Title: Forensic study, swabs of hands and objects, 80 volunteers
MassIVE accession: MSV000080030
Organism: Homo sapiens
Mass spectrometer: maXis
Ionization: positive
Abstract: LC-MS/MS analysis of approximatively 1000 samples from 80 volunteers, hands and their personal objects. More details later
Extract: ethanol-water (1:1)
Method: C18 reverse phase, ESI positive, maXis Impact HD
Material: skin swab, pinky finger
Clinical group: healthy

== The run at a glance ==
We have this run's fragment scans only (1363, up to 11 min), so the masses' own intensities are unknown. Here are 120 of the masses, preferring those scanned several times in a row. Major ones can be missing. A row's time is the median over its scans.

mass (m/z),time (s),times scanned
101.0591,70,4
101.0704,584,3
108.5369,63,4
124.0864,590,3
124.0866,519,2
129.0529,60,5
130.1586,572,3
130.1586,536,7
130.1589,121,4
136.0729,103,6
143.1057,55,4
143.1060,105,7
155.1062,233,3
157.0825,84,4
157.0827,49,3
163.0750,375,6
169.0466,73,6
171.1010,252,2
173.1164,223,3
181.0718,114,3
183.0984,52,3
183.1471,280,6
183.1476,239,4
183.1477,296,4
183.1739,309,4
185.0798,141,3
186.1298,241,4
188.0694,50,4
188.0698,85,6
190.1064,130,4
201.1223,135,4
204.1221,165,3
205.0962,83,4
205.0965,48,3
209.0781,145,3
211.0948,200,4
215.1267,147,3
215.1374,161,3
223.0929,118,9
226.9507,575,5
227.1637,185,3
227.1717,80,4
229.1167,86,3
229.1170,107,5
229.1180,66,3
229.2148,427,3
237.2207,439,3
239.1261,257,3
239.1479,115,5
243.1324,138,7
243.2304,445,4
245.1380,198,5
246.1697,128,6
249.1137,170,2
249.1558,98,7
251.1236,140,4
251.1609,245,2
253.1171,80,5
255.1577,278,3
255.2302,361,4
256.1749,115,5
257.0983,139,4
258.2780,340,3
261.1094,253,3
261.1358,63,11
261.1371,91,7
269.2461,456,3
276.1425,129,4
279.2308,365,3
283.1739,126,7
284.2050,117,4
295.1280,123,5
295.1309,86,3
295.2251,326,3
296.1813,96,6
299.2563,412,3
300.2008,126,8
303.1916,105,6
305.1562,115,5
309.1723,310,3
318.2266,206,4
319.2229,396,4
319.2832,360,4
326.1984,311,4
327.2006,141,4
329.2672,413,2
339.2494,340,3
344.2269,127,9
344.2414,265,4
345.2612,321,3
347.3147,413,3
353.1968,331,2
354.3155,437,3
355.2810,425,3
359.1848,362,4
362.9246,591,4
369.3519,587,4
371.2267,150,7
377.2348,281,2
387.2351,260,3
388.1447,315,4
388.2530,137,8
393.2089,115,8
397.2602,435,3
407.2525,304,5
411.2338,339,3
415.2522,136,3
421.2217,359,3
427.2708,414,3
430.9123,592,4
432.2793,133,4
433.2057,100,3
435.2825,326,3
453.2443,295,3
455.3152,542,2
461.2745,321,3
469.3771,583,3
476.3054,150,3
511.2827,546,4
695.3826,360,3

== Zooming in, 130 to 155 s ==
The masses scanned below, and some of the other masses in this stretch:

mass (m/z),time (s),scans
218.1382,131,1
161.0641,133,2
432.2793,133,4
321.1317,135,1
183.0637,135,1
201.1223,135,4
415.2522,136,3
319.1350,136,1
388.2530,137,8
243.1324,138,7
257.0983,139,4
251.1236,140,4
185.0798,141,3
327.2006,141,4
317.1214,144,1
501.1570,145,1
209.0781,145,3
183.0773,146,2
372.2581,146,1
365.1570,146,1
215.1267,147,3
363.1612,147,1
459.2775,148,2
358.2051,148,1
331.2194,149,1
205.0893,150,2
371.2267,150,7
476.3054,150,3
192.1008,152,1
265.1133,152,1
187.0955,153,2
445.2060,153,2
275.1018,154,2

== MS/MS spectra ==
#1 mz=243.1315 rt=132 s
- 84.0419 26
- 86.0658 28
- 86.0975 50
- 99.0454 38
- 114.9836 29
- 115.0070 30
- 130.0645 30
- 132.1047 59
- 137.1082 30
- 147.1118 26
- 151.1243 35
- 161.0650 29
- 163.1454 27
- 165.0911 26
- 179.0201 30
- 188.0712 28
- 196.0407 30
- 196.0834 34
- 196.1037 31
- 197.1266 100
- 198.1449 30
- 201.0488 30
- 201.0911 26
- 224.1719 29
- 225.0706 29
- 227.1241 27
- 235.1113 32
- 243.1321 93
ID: Tentative composition C11H19N2O4+. This scan alone may not settle the call.

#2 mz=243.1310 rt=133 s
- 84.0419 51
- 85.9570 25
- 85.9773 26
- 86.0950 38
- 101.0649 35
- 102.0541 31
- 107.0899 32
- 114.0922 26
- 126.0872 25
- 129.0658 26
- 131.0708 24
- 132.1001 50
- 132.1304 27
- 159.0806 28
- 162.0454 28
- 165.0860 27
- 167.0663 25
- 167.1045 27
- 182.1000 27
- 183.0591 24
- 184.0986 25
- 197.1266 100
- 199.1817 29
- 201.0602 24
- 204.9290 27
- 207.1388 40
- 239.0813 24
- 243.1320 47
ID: Losses from the precursor: CH2O2 to 197.1266. By mass alone: 131.0708 C6H11O3+, 102.0541 C4H8NO2+. No confident formula. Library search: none.

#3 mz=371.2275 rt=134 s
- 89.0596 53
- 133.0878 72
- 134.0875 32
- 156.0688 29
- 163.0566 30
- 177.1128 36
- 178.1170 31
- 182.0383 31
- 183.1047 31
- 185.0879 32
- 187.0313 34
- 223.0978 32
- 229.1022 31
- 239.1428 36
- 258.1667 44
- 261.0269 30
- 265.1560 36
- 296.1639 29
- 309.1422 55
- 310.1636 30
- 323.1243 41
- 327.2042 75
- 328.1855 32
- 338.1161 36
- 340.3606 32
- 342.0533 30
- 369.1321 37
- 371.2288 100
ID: The ion is C16H35O9+. This scan alone may not settle the call. Some main peaks are unassigned, so the spectrum may be mixed.

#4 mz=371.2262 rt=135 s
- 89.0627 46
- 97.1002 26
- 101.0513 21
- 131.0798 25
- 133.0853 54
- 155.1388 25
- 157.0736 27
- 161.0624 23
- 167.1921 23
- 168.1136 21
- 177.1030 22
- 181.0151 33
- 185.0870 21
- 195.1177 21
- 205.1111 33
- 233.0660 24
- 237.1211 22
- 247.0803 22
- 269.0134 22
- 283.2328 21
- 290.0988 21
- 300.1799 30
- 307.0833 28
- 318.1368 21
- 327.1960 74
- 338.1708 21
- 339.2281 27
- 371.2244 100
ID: The ion is C16H35O9+. This scan alone may not settle the call. Some main peaks are unassigned, so the spectrum may be mixed.

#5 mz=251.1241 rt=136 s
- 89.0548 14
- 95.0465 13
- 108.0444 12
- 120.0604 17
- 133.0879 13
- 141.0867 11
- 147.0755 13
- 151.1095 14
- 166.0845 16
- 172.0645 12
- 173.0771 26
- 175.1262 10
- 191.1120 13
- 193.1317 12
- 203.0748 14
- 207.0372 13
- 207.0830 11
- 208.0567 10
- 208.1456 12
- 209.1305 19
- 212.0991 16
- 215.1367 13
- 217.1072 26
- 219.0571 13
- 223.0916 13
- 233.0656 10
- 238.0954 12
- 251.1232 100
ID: Tentative composition C12H20NaO4+. This ion alone may not settle the call. Some main peaks are unassigned, so the spectrum may be mixed.

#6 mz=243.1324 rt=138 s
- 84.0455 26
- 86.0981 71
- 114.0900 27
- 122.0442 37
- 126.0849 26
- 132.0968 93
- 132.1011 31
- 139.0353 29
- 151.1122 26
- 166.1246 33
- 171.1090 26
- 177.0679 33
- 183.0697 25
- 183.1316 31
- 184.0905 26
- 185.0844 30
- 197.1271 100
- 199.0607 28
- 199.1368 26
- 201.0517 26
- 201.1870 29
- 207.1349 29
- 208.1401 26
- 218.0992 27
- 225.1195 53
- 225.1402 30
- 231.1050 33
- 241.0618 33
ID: Losses from the precursor: CH2O2 to 197.1271, C5H7NO3 to 114.0900. No confident formula. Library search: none.

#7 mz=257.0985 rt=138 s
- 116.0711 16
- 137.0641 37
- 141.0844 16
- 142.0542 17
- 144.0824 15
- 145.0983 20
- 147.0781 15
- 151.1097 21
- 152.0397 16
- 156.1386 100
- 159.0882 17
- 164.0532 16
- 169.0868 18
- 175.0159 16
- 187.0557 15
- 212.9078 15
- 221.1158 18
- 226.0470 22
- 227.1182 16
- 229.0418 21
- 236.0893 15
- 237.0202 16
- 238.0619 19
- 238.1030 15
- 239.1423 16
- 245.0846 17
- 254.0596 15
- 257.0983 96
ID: No confident formula. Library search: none.

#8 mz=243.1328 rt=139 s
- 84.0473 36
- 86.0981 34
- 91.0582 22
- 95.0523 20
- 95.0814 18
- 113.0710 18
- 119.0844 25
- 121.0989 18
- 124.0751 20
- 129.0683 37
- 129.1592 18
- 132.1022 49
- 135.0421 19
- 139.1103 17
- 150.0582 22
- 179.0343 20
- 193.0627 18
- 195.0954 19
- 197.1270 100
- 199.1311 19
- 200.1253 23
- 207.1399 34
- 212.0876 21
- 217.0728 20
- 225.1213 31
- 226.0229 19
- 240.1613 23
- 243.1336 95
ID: C11H19N2O4+; most likely C11H18N2O4 as [M+H]+. No structure assigned. Some main peaks are unassigned, so the spectrum may be mixed.

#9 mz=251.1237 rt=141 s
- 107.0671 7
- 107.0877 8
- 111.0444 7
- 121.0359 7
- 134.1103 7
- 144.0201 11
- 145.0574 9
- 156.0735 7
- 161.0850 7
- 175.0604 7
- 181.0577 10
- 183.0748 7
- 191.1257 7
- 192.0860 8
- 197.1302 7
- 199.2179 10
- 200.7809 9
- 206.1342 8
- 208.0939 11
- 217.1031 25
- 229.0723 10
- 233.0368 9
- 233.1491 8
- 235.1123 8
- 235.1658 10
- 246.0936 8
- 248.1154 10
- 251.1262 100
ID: Tentative composition C12H20NaO4+. This ion alone may not settle the call.

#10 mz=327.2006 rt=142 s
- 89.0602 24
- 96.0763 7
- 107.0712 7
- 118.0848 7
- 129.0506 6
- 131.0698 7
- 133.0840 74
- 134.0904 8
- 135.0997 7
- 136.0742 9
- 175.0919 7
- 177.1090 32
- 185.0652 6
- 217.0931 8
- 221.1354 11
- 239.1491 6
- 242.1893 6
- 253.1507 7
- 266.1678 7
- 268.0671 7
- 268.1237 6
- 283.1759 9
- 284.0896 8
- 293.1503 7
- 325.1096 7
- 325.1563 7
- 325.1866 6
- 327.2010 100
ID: Tentative composition C14H31O8+. This scan alone may not settle the call.

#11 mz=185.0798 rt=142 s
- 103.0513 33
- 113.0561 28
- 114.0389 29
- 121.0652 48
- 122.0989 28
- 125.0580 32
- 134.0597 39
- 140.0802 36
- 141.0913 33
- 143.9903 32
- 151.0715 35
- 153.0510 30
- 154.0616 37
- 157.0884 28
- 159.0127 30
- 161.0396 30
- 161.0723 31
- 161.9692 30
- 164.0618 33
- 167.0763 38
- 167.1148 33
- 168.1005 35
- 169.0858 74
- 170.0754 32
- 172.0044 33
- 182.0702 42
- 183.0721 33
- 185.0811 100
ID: C9H13O4+; most likely C9H12O4 as [M+H]+. No structure assigned. Some main peaks are unassigned, so the spectrum may be mixed.

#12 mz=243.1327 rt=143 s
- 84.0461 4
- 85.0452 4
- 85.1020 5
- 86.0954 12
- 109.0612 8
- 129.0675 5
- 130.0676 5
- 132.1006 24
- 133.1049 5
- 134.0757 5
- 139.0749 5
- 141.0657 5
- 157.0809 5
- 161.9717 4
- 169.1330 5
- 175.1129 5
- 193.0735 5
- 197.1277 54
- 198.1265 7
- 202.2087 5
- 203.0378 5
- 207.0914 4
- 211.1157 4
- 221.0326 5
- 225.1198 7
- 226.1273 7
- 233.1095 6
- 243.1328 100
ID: C11H19N2O4+; most likely C11H18N2O4 as [M+H]+. No structure assigned. Likely class: Carboxylic acids and derivatives.
Peak assignments:
- m/z 85.1020 C6H13+
- m/z 86.0954 C5H12N+
- m/z 109.0612 C2H9N2O3+
- m/z 132.1006 C6H14NO2+
- m/z 139.0749 C8H11O2+
- m/z 141.0657 C6H9N2O2+
- m/z 169.1330 C9H17N2O+
- m/z 197.1277 C10H17N2O2+
- m/z 243.1328 C11H19N2O4+ precursor
Possible structures for C11H18N2O4 [M+H]+ (probability):
- 0.38 Pyroglutamylleucine, CC(C)CC(NC(=O)C1CCC(=O)N1)C(=O)O
- 0.14 PyroglutamylIsoleucine, CCC(C)C(NC(=O)C1CCC(=O)N1)C(=O)O
- 0.48 none of these

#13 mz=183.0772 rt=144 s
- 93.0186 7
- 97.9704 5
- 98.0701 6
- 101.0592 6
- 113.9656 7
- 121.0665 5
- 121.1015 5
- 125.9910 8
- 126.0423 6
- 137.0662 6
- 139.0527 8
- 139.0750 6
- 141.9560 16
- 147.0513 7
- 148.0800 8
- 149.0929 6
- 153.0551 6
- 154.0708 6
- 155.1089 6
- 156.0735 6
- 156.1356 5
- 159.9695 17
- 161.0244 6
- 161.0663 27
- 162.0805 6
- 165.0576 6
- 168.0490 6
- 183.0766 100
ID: Tentative composition C6H16O4P+. The call may need more than this one scan.

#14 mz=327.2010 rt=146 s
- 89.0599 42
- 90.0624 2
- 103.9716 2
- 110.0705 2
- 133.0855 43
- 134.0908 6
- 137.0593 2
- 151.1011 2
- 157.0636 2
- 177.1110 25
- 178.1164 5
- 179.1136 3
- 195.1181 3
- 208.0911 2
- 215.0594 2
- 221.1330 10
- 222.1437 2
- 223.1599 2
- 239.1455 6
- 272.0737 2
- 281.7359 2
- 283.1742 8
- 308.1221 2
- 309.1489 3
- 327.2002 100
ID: [M+H]+ of C14H30O8; best candidate, uncertain: heptaethylene glycol, OCCOCCOCCOCCOCCOCCOCCO. This scan alone may not settle the call.
Peak assignments:
- m/z 89.0599 C4H9O2+
- m/z 133.0855 C6H13O3+
- m/z 137.0593 C8H9O2+
- m/z 157.0636 C11H9O+
- m/z 177.1110 C8H17O4+
- m/z 283.1742 C12H27O7+
- m/z 327.2002 C14H31O8+ precursor
Possible structures for C14H30O8 [M+H]+ (probability):
- 0.58 heptaethylene glycol, OCCOCCOCCOCCOCCOCCOCCO
- 0.42 none of these

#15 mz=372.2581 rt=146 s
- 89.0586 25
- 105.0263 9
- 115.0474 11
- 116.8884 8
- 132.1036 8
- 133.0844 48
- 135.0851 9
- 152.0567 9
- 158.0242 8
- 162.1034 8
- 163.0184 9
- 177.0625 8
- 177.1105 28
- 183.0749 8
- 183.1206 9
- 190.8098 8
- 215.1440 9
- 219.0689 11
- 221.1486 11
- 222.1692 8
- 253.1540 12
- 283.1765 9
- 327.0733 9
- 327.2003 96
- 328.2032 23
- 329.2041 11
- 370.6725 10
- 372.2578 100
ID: Losses from the precursor: C2H7N to 327.2003. By mass alone: 89.0586 C4H9O2+. Often a marker: 89.0586 (polyethylene glycol unit); isomers are possible. No confident formula. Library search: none.

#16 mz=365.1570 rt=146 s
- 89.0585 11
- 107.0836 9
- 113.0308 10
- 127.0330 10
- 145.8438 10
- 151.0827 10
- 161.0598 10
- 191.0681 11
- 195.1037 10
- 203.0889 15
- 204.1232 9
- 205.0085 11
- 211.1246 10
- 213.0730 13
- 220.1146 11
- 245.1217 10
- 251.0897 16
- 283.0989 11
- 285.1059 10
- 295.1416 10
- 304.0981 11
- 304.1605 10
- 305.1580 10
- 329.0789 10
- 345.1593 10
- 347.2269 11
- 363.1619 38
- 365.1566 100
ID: By mass alone: 89.0585 C4H9O2+. Often a marker: 89.0585 (polyethylene glycol unit); isomers are possible. No confident formula. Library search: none.

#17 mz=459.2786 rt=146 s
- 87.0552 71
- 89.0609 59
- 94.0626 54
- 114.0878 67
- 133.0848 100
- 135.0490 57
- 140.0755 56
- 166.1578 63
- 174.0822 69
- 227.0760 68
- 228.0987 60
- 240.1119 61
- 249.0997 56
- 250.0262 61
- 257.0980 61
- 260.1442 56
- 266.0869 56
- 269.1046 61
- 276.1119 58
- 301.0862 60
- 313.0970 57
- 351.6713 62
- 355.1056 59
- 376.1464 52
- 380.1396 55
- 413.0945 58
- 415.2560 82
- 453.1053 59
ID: Tentative composition C20H43O11+. This scan alone may not settle the call. Some main peaks are unassigned, so the spectrum may be mixed.

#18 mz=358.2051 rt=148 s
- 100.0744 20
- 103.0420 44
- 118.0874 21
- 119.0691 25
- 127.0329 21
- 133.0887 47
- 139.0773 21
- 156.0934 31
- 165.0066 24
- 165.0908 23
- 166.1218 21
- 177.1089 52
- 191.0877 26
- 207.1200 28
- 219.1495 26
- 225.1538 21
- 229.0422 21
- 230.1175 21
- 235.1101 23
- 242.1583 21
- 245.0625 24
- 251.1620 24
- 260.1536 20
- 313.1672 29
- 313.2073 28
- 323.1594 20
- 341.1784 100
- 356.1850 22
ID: Losses from the precursor: NH3 to 341.1784. By mass alone: 119.0691 C5H11O3+. No confident formula. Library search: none.

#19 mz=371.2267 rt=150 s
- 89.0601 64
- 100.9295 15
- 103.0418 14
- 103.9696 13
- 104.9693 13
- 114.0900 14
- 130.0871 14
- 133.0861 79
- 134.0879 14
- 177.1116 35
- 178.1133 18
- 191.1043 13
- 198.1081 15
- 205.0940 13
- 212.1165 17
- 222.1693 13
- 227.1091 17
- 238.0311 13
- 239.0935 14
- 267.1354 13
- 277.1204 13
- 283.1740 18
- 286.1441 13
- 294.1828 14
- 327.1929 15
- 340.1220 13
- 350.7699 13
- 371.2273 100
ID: Tentative composition C16H35O9+. Some main peaks are unassigned, so the spectrum may be mixed.

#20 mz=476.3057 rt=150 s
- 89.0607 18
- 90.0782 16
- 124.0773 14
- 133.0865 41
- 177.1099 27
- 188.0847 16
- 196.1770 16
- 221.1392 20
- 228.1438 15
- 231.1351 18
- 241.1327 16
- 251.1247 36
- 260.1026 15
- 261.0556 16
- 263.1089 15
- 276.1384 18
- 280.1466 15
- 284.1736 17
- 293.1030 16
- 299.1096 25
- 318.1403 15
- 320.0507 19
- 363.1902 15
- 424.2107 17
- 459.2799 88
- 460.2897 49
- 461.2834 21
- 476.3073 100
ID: Tentative composition C20H46NO11+. This scan alone may not settle the call.

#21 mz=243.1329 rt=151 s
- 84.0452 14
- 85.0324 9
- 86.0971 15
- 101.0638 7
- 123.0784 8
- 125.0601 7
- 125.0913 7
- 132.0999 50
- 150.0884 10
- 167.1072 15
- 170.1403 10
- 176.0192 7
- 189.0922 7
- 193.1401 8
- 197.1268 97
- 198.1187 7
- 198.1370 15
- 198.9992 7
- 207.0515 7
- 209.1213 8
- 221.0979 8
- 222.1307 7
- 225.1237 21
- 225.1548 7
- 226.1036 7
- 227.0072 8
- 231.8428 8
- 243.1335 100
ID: C11H19N2O4+; most likely C11H18N2O4 as [M+H]+. No structure assigned. Likely class: Carboxylic acids and derivatives.
Peak assignments:
- m/z 84.0452 C4H6NO+
- m/z 86.0971 C5H12N+
- m/z 125.0601 C7H9O2+
- m/z 167.1072 C10H15O2+
- m/z 197.1268 C10H17N2O2+
- m/z 225.1237 C11H17N2O3+
- m/z 243.1335 C11H19N2O4+ precursor
Possible structures for C11H18N2O4 [M+H]+ (probability):
- 0.38 Pyroglutamylleucine, CC(C)CC(NC(=O)C1CCC(=O)N1)C(=O)O
- 0.14 PyroglutamylIsoleucine, CCC(C)C(NC(=O)C1CCC(=O)N1)C(=O)O
- 0.48 none of these

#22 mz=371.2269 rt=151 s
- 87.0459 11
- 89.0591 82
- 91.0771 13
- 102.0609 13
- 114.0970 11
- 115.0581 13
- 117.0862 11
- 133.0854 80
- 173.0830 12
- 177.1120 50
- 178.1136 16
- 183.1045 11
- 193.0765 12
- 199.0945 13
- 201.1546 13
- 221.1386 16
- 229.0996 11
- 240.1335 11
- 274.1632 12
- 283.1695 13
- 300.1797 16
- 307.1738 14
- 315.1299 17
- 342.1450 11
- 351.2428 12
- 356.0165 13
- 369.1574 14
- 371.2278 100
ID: Tentative composition C16H35O9+.

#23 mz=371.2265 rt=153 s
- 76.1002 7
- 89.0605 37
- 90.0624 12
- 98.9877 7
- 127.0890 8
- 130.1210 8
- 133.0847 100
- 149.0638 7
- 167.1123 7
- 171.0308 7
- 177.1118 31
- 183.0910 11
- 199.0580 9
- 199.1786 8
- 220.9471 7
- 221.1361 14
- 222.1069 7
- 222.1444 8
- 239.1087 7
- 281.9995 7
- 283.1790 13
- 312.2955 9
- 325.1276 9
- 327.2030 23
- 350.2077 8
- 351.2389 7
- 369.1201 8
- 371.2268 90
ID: The ion is C16H35O9+.
Peak assignments:
- m/z 89.0605 C4H9O2+
- m/z 133.0847 C6H13O3+
- m/z 177.1118 C8H17O4+
- m/z 221.1361 C10H21O5+
- m/z 371.2268 C16H35O9+ precursor

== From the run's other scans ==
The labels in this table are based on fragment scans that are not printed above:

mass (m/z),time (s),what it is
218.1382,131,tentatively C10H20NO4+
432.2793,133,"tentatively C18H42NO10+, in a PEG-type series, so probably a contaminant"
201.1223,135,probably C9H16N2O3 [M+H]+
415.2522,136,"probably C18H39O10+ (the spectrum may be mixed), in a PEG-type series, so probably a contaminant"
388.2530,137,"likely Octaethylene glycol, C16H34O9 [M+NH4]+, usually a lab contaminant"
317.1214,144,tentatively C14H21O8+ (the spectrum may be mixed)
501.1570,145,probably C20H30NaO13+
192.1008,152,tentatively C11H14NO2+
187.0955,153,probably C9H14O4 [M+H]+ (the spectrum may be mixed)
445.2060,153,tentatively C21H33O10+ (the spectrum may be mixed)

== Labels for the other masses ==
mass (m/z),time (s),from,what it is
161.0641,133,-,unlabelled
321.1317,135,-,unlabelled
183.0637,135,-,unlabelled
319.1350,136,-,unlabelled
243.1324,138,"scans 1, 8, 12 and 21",probably C11H18N2O4 [M+H]+ (the spectrum may be mixed)
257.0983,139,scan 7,unlabelled
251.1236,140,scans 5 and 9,tentatively C12H20NaO4+ (the spectrum may be mixed)
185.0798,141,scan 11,probably C9H12O4 [M+H]+ (the spectrum may be mixed)
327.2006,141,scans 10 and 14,"tentatively heptaethylene glycol, C14H30O8 [M+H]+, usually a lab contaminant"
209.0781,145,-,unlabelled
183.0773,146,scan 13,tentatively C6H16O4P+
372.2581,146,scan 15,unlabelled
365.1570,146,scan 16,unlabelled
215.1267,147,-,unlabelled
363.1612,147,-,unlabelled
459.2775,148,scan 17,"tentatively C20H43O11+ (the spectrum may be mixed), in a PEG-type series, so probably a contaminant"
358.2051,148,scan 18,unlabelled
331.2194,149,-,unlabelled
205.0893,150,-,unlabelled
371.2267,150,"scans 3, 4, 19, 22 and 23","probably C16H35O9+ (the spectrum may be mixed), in a PEG-type series, so probably a contaminant"
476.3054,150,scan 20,"tentatively C20H46NO11+, in a PEG-type series, so probably a contaminant"
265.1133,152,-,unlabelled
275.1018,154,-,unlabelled